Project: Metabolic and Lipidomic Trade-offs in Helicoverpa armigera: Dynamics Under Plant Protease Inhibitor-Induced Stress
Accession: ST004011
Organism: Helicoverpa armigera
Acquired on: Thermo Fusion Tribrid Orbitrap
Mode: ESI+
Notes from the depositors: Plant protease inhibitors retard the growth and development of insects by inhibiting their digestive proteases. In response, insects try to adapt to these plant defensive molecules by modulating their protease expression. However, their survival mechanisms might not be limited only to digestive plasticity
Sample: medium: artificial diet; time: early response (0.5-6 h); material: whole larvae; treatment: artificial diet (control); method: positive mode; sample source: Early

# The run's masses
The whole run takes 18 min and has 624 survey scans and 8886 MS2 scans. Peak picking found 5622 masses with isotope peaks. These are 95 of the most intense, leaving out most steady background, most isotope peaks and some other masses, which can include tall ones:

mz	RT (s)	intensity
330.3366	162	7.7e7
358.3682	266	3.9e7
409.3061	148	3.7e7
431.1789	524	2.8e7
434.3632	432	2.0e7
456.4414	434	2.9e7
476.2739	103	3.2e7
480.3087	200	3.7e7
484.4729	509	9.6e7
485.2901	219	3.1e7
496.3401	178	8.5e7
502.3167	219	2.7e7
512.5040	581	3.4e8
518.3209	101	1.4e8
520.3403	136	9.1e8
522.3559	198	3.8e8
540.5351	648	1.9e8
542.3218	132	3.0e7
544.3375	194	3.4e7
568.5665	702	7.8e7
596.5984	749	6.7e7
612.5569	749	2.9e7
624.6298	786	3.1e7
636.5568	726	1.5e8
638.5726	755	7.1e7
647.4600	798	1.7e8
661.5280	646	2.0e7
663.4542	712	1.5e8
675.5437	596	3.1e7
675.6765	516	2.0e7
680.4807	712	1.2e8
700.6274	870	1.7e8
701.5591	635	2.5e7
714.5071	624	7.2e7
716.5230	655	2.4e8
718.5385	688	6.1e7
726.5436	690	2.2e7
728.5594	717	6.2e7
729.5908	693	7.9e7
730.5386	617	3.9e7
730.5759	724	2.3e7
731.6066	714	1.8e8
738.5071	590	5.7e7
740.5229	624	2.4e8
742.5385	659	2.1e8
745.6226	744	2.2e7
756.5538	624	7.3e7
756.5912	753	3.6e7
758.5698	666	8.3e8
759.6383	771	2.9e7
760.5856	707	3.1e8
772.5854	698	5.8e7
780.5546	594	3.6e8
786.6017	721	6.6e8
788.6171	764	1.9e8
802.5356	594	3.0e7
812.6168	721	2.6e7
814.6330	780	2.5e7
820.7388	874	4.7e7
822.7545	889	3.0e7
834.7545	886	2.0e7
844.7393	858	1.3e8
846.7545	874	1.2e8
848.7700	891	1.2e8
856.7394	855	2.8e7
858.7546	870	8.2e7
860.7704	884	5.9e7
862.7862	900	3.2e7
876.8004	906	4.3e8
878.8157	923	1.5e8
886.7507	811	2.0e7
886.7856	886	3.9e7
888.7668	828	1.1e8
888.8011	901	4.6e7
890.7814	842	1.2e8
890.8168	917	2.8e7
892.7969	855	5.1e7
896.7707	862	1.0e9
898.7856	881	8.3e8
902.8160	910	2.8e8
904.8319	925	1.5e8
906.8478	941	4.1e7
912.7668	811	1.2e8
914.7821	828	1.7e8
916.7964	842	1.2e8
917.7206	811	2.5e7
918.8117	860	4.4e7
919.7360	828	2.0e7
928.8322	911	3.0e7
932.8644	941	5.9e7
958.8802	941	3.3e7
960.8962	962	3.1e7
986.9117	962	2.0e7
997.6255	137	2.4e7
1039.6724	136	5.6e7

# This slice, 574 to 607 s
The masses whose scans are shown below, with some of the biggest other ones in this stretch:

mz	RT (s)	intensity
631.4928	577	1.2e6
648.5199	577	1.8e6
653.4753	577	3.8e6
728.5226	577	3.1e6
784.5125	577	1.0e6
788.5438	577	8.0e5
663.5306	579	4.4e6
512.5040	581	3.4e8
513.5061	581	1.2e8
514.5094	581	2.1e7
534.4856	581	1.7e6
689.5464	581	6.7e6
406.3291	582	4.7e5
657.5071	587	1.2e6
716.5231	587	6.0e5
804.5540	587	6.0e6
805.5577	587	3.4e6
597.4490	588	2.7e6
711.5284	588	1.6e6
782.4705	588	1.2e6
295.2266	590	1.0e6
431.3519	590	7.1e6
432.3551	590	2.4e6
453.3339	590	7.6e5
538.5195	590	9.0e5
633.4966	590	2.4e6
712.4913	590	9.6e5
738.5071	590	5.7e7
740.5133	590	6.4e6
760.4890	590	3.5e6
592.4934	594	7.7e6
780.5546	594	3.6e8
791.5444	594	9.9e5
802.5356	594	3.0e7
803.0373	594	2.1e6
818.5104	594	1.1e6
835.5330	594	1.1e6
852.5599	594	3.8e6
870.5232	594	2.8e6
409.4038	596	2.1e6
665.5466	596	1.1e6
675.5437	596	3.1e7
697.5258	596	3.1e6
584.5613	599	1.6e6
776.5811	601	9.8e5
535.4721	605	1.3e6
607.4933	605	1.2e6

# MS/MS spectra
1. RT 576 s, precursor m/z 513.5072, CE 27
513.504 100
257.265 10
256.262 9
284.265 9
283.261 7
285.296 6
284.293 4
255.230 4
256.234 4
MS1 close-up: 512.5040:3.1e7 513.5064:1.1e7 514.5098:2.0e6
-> The ion is C32H66NO3+. The selected precursor is its M+1 isotope peak.

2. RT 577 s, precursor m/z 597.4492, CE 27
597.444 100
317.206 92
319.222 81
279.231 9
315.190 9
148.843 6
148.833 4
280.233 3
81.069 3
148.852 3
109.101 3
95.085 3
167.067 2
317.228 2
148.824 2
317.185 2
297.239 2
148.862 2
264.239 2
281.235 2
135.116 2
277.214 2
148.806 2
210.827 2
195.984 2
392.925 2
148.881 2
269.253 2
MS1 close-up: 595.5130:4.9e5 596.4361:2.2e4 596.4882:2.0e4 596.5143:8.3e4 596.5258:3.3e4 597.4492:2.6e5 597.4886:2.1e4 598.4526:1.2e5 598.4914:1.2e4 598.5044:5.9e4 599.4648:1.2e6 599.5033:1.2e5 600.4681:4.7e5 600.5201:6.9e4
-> C36H62NaO5+; most likely C36H62O5 as [M+Na]+. No structure assigned. This ion alone may not settle the call. (p = 0.79).
Peak assignments: 597.444 C36H62NaO5+ (precursor) | 319.222 C18H32NaO3+ | 317.206 C18H30NaO3+ | 315.190 C18H28NaO3+ | 279.231 C18H31O2+

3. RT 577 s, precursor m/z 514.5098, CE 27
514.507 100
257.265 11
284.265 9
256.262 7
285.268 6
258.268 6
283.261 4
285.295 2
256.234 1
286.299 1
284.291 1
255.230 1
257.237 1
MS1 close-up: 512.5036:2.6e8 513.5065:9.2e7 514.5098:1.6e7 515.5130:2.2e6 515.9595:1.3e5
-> Tentative composition C32H66NO3+. The selected precursor is its M+2 isotope peak.

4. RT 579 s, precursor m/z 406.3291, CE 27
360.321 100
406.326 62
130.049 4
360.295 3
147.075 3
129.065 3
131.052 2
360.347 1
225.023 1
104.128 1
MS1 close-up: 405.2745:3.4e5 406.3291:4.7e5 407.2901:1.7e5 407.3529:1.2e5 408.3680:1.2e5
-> The ion is C23H45NNaO3+. This scan alone may not settle the call. (p = 0.90).
Candidates for C23H45NO3 [M+Na]+, with the chance of each: Serinolamide A, CCCCCCCCCCCCCC=CCCC(=O)N(C)C(CO)COC (21%) | 11-(dodecanoylamino)undecanoic acid, CCCCCCCCCCCC(=O)NCCCCCCCCCCC(=O)O (3%) | none of these (76%)
Peak assignments: 406.326 C23H45NNaO3+ (precursor) | 360.321 C22H43NNaO+ (loss of CH2O2) | 130.049 C5H8NO3+

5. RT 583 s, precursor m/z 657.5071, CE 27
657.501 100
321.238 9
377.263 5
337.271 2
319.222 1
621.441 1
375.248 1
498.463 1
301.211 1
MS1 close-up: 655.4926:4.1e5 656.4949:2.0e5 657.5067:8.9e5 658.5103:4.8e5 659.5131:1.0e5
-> C39H70NaO6+; most likely C39H70O6 as [M+Na]+. No structure assigned. (p = 0.73).
Peak assignments: 657.501 C39H70NaO6+ (precursor) | 377.263 C21H38NaO4+ | 375.248 C21H36NaO4+ | 337.271 C21H37O3+ | 321.238 C18H34NaO3+ | 319.222 C18H32NaO3+ | 301.211 C18H30NaO2+

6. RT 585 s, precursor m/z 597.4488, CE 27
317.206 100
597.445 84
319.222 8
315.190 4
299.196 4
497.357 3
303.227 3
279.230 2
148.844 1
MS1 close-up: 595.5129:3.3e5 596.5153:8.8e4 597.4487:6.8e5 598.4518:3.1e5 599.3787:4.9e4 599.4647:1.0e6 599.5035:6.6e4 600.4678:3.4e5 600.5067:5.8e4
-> Tentative composition C36H62NaO5+. This ion alone may not settle the call. (p = 0.75).
Peak assignments: 597.445 C36H62NaO5+ (precursor) | 319.222 C18H32NaO3+ | 317.206 C18H30NaO3+ | 315.190 C18H28NaO3+

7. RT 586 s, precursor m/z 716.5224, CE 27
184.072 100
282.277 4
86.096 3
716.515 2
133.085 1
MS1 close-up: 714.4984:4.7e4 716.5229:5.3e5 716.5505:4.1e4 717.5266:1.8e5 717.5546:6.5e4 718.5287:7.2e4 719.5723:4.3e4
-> C39H75NO8P+; most likely C39H74NO8P as [M+H]+. No structure assigned. (p = 0.97). Class: Glycerophospholipids.
Peak assignments: 716.515 C39H75NO8P+ (precursor) | 184.072 C5H15NO4P+

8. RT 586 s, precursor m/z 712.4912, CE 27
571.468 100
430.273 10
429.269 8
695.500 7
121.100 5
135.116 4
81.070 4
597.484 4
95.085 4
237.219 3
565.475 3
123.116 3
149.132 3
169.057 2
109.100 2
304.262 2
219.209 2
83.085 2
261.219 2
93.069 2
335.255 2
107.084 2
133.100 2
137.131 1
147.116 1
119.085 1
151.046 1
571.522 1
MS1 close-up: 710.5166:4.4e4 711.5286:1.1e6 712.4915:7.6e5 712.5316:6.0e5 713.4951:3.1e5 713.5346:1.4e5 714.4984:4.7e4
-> Fragments are those of a phosphatidylethanolamine. Mass fits PE 34:4, C39H70NO8P, as [M+H]+. Sum composition; the individual chains are not resolved.
Peak assignments: 571.468 C37H63O4+ | 135.116 C10H15+ | 121.100 C9H13+ | 81.070 C6H9+

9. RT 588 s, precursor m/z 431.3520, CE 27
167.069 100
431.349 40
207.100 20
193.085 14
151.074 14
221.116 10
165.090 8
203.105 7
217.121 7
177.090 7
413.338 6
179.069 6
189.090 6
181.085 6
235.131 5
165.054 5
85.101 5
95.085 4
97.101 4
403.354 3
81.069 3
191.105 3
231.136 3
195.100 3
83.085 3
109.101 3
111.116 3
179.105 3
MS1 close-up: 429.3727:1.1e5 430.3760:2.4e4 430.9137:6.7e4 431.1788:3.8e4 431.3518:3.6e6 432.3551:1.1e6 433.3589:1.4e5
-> The ion is C28H47O3+. (p = 0.99). Class: Prenol lipids.
Peak assignments: 431.349 C28H47O3+ (precursor) | 413.338 C28H45O2+ (loss of H2O) | 235.131 C14H19O3+ | 221.116 C13H17O3+ | 217.121 C14H17O2+ | 207.100 C12H15O3+ | 203.105 C13H15O2+ | 193.085 C11H13O3+ | 189.090 C12H13O2+ | 181.085 C10H13O3+ | 179.069 C10H11O3+ | 177.090 C11H13O2+ | 167.069 C9H11O3+ | 165.090 C10H13O2+ | 165.054 C9H9O3+ | 151.074 C9H11O2+ | 97.101 C7H13+ | 95.085 C7H11+ | 85.101 C6H13+

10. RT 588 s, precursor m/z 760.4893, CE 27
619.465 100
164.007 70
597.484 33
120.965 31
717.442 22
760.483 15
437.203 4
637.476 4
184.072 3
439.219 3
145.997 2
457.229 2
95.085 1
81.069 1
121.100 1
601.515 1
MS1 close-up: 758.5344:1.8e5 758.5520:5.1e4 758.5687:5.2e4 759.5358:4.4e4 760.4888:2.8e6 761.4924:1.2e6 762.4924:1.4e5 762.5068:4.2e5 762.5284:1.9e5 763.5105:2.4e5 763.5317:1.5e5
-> Appears at about the same time as scan 7, and the two masses fit one molecule, C39H74NO8P, as [M+H]+ there and [M+2Na-H]+ here. Without that clue: C41H72NNaO8P+; most likely C41H72NO8P as [M+Na]+. No structure assigned. (p = 0.98). Class: Glycerophospholipids.
Peak assignments: 760.483 C41H72NNaO8P+ (precursor) | 717.442 C39H67NaO8P+ (loss of C2H5N) | 619.465 C39H64NaO4+ | 437.203 C21H35NaO6P+ | 164.007 C2H8NNaO4P+

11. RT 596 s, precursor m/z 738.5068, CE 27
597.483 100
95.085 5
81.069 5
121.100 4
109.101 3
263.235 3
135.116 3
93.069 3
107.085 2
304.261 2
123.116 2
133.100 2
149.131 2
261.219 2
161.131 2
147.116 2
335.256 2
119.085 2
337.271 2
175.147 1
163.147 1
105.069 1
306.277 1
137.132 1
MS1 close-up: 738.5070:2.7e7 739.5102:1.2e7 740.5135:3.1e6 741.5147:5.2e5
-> Appears at about the same time as scan 7, and together they fit one molecule, C39H74NO8P, as [M+H]+ there and [M+Na]+ here. Without that clue: [M+H]+ of PE 36:5, C41H72NO8P (rule-based lipid annotation).
Peak assignments: 597.483 C39H65O4+ | 121.100 C9H13+ | 95.085 C7H11+ | 81.069 C6H9+

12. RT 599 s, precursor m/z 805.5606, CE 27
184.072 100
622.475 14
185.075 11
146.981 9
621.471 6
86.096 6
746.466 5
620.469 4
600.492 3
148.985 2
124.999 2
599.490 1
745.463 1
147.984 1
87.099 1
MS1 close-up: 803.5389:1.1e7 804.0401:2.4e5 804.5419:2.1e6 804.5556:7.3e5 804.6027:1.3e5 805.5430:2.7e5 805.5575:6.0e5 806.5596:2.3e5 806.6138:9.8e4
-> Probably PC 38:7, C46H78NO8P, as [M+H]+. The selected precursor is its M+1 isotope peak. (p = 0.88)

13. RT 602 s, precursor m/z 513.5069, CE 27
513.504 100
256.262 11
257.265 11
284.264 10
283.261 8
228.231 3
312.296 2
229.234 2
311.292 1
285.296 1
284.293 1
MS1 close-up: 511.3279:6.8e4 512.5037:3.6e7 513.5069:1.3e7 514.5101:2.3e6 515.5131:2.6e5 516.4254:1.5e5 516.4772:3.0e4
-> The ion is C32H66NO3+. The selected precursor is its M+1 isotope peak.

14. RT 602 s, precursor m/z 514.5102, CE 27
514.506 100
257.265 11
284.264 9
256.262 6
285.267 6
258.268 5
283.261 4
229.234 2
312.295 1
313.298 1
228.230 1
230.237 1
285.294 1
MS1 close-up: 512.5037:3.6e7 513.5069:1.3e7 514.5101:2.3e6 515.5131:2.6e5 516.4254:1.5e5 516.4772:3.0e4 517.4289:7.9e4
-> Tentative composition C32H66NO3+. The selected precursor is its M+2 isotope peak.

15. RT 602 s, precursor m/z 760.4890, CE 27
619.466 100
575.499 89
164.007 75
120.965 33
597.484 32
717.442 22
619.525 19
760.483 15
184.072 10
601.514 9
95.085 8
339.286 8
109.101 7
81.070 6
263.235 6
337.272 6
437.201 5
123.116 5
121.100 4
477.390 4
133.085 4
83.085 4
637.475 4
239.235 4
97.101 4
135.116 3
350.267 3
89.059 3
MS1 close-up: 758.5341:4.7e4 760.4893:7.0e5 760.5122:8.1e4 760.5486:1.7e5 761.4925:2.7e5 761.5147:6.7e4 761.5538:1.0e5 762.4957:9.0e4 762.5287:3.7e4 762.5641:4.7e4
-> Appears at about the same time as scan 11, and together they fit one molecule, C41H72NO8P, as [M+H]+ there and [M+Na]+ here. That would make the ion C41H72NNaO8P+.
Peak assignments: 760.483 C41H72NNaO8P+ (precursor) | 717.442 C39H67NaO8P+ (loss of C2H5N) | 339.286 C19H40NaO3+ | 337.272 C21H37O3+ | 263.235 C18H31O+ | 164.007 C2H8NNaO4P+ | 123.116 C9H15+ | 109.101 C8H13+ | 95.085 C7H11+ | 81.070 C6H9+

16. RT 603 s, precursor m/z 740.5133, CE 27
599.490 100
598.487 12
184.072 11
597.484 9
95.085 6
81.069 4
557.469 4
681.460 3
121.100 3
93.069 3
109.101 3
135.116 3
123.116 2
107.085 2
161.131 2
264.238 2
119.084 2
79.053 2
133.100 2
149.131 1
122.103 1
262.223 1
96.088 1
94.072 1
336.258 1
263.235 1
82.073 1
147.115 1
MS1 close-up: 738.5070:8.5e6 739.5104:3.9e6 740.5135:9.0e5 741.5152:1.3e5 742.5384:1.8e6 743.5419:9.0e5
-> Tentative composition C41H73NO8P+. (p = 0.86) Class: Glycerophospholipids. The selected precursor is its M+2 isotope peak.

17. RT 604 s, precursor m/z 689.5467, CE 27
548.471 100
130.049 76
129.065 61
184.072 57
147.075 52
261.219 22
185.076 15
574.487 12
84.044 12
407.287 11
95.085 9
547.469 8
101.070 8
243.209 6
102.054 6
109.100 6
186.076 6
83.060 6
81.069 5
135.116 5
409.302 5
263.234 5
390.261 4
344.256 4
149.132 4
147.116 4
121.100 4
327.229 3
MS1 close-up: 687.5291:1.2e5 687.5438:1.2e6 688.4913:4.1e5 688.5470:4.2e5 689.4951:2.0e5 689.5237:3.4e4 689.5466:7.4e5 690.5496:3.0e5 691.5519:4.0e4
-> Small ions: 147.075 C5H11N2O3+, 130.049 C5H8NO3+, 129.065 C5H9N2O2+, 109.100 C8H13+, 102.054 C4H8NO2+, 101.070 C4H9N2O+, 95.085 C7H11+, 84.044 C4H6NO+, 83.060 C4H7N2+.

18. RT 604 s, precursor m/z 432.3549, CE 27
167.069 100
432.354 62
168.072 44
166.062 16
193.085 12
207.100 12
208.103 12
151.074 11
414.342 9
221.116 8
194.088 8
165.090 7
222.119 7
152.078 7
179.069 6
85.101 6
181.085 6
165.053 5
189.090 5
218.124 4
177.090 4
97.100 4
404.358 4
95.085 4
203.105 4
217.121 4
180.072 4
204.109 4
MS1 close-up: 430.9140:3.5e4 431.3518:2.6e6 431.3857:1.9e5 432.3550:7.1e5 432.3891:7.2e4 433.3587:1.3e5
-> Tentative composition C28H47O3+. The selected precursor is its M+1 isotope peak. (p = 0.76)

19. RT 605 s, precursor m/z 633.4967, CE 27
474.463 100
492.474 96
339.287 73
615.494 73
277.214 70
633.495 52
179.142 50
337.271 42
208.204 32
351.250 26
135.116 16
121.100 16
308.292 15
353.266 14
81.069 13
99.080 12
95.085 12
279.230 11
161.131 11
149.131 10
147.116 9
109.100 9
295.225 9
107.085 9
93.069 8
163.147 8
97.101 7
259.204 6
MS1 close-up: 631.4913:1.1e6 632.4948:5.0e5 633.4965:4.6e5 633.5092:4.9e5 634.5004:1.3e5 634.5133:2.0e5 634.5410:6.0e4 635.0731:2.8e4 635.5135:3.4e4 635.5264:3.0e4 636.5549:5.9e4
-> A weak lead: PE-Cer 32:1;O2, C34H69N2O6P, [M+H]+. (p = 0.62) The spectrum may be mixed.
Peak assignments: 633.495 C34H70N2O6P+ (precursor) | 492.474 C32H62NO2+ | 474.463 C32H60NO+ | 339.287 C21H39O3+ | 337.271 C21H37O3+ | 308.292 C20H38NO+ | 295.225 C18H31O3+ | 279.230 C18H31O2+ | 277.214 C18H29O2+ | 259.204 C18H27O+ | 208.204 C14H26N+ | 179.142 C12H19O+ | 163.147 C12H19+ | 161.131 C12H17+ | 149.131 C11H17+ | 147.116 C11H15+ | 135.116 C10H15+ | 121.100 C9H13+ | 109.100 C8H13+ | 107.085 C8H11+ | 99.080 C6H11O+ | 97.101 C7H13+ | 95.085 C7H11+ | 93.069 C7H9+ | 81.069 C6H9+

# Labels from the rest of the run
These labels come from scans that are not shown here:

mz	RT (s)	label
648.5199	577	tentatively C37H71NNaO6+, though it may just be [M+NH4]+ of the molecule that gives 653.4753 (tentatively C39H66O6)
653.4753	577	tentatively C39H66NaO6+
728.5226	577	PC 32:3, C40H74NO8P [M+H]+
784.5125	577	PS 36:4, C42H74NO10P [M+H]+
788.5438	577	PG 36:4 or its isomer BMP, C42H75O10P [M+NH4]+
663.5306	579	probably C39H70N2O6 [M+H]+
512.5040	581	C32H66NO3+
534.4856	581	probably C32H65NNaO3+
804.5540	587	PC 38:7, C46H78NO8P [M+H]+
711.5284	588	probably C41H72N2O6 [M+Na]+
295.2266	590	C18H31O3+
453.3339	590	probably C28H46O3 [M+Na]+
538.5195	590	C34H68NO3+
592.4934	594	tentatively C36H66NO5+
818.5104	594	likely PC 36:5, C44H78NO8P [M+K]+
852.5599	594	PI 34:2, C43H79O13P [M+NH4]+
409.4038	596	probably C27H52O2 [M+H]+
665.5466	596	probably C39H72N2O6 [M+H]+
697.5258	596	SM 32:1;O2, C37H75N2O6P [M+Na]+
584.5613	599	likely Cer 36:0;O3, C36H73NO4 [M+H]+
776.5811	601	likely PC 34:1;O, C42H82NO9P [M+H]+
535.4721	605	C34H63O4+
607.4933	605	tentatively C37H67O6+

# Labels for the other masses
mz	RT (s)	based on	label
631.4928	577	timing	probably [M+H]+ of the molecule that gives 653.4753 (tentatively C39H66O6)
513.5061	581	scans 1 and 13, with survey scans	probably an isotope peak of 512.5040
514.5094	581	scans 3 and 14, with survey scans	probably an isotope peak of 512.5040
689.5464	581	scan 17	unknown
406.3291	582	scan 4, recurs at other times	probably C23H45NNaO3+ (perhaps background, or a peak's tail)
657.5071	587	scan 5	probably C39H70O6 [M+Na]+
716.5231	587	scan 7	probably C39H74NO8P [M+H]+
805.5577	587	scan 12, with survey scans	probably an isotope peak of 804.5540
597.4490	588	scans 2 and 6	probably C36H62O5 [M+Na]+
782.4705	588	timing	probably [M+2Na-H]+ of the molecule that gives 738.5071 (PE 36:5)
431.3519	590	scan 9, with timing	probably [M+H]+ of the molecule that gives 453.3339 (C28H46O3)
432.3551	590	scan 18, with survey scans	probably an isotope peak of 431.3519
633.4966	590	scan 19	tentatively PE-Cer 32:1;O2, C34H69N2O6P [M+H]+ (the spectrum may be mixed)
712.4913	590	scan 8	PE 34:4, C39H70NO8P [M+H]+
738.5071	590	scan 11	PE 36:5, C41H72NO8P [M+H]+
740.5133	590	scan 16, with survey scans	probably an isotope peak of 738.5071
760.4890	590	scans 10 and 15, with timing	probably [M+Na]+ of the molecule that gives 738.5071 (PE 36:5)
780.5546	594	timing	probably [M+H]+ of the molecule that gives 818.5104 (likely PC 36:5)
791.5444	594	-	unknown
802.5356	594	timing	probably [M+Na]+ of the molecule that gives 818.5104 (likely PC 36:5)
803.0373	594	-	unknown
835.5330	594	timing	probably [M+H]+ of the molecule that gives 852.5599 (PI 34:2)
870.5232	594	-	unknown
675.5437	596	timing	probably [M+H]+ of the molecule that gives 697.5258 (SM 32:1;O2)

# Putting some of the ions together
- At 577 s, 2 masses probably come from one molecule, C39H66O6: 653.4753 [M+Na]+ and 631.4928 [M+H]+.
- At 590 s, 3 masses probably come from one molecule, PE 36:5 (C41H72NO8P): 738.5071 [M+H]+, 760.4890 [M+Na]+ and 782.4705 [M+2Na-H]+.
- At 590 s, 2 masses probably come from one molecule, C28H46O3: 453.3339 [M+Na]+ and 431.3519 [M+H]+.
- At 594 s, 2 masses probably come from one molecule, PI 34:2 (C43H79O13P): 852.5599 [M+NH4]+ and 835.5330 [M+H]+.
- At 594 s, 3 masses probably come from one molecule, likely PC 36:5 (C44H78NO8P): 818.5104 [M+K]+, 780.5546 [M+H]+ and 802.5356 [M+Na]+.
- At 596 s, 2 masses probably come from one molecule, SM 32:1;O2 (C37H75N2O6P): 697.5258 [M+Na]+ and 675.5437 [M+H]+.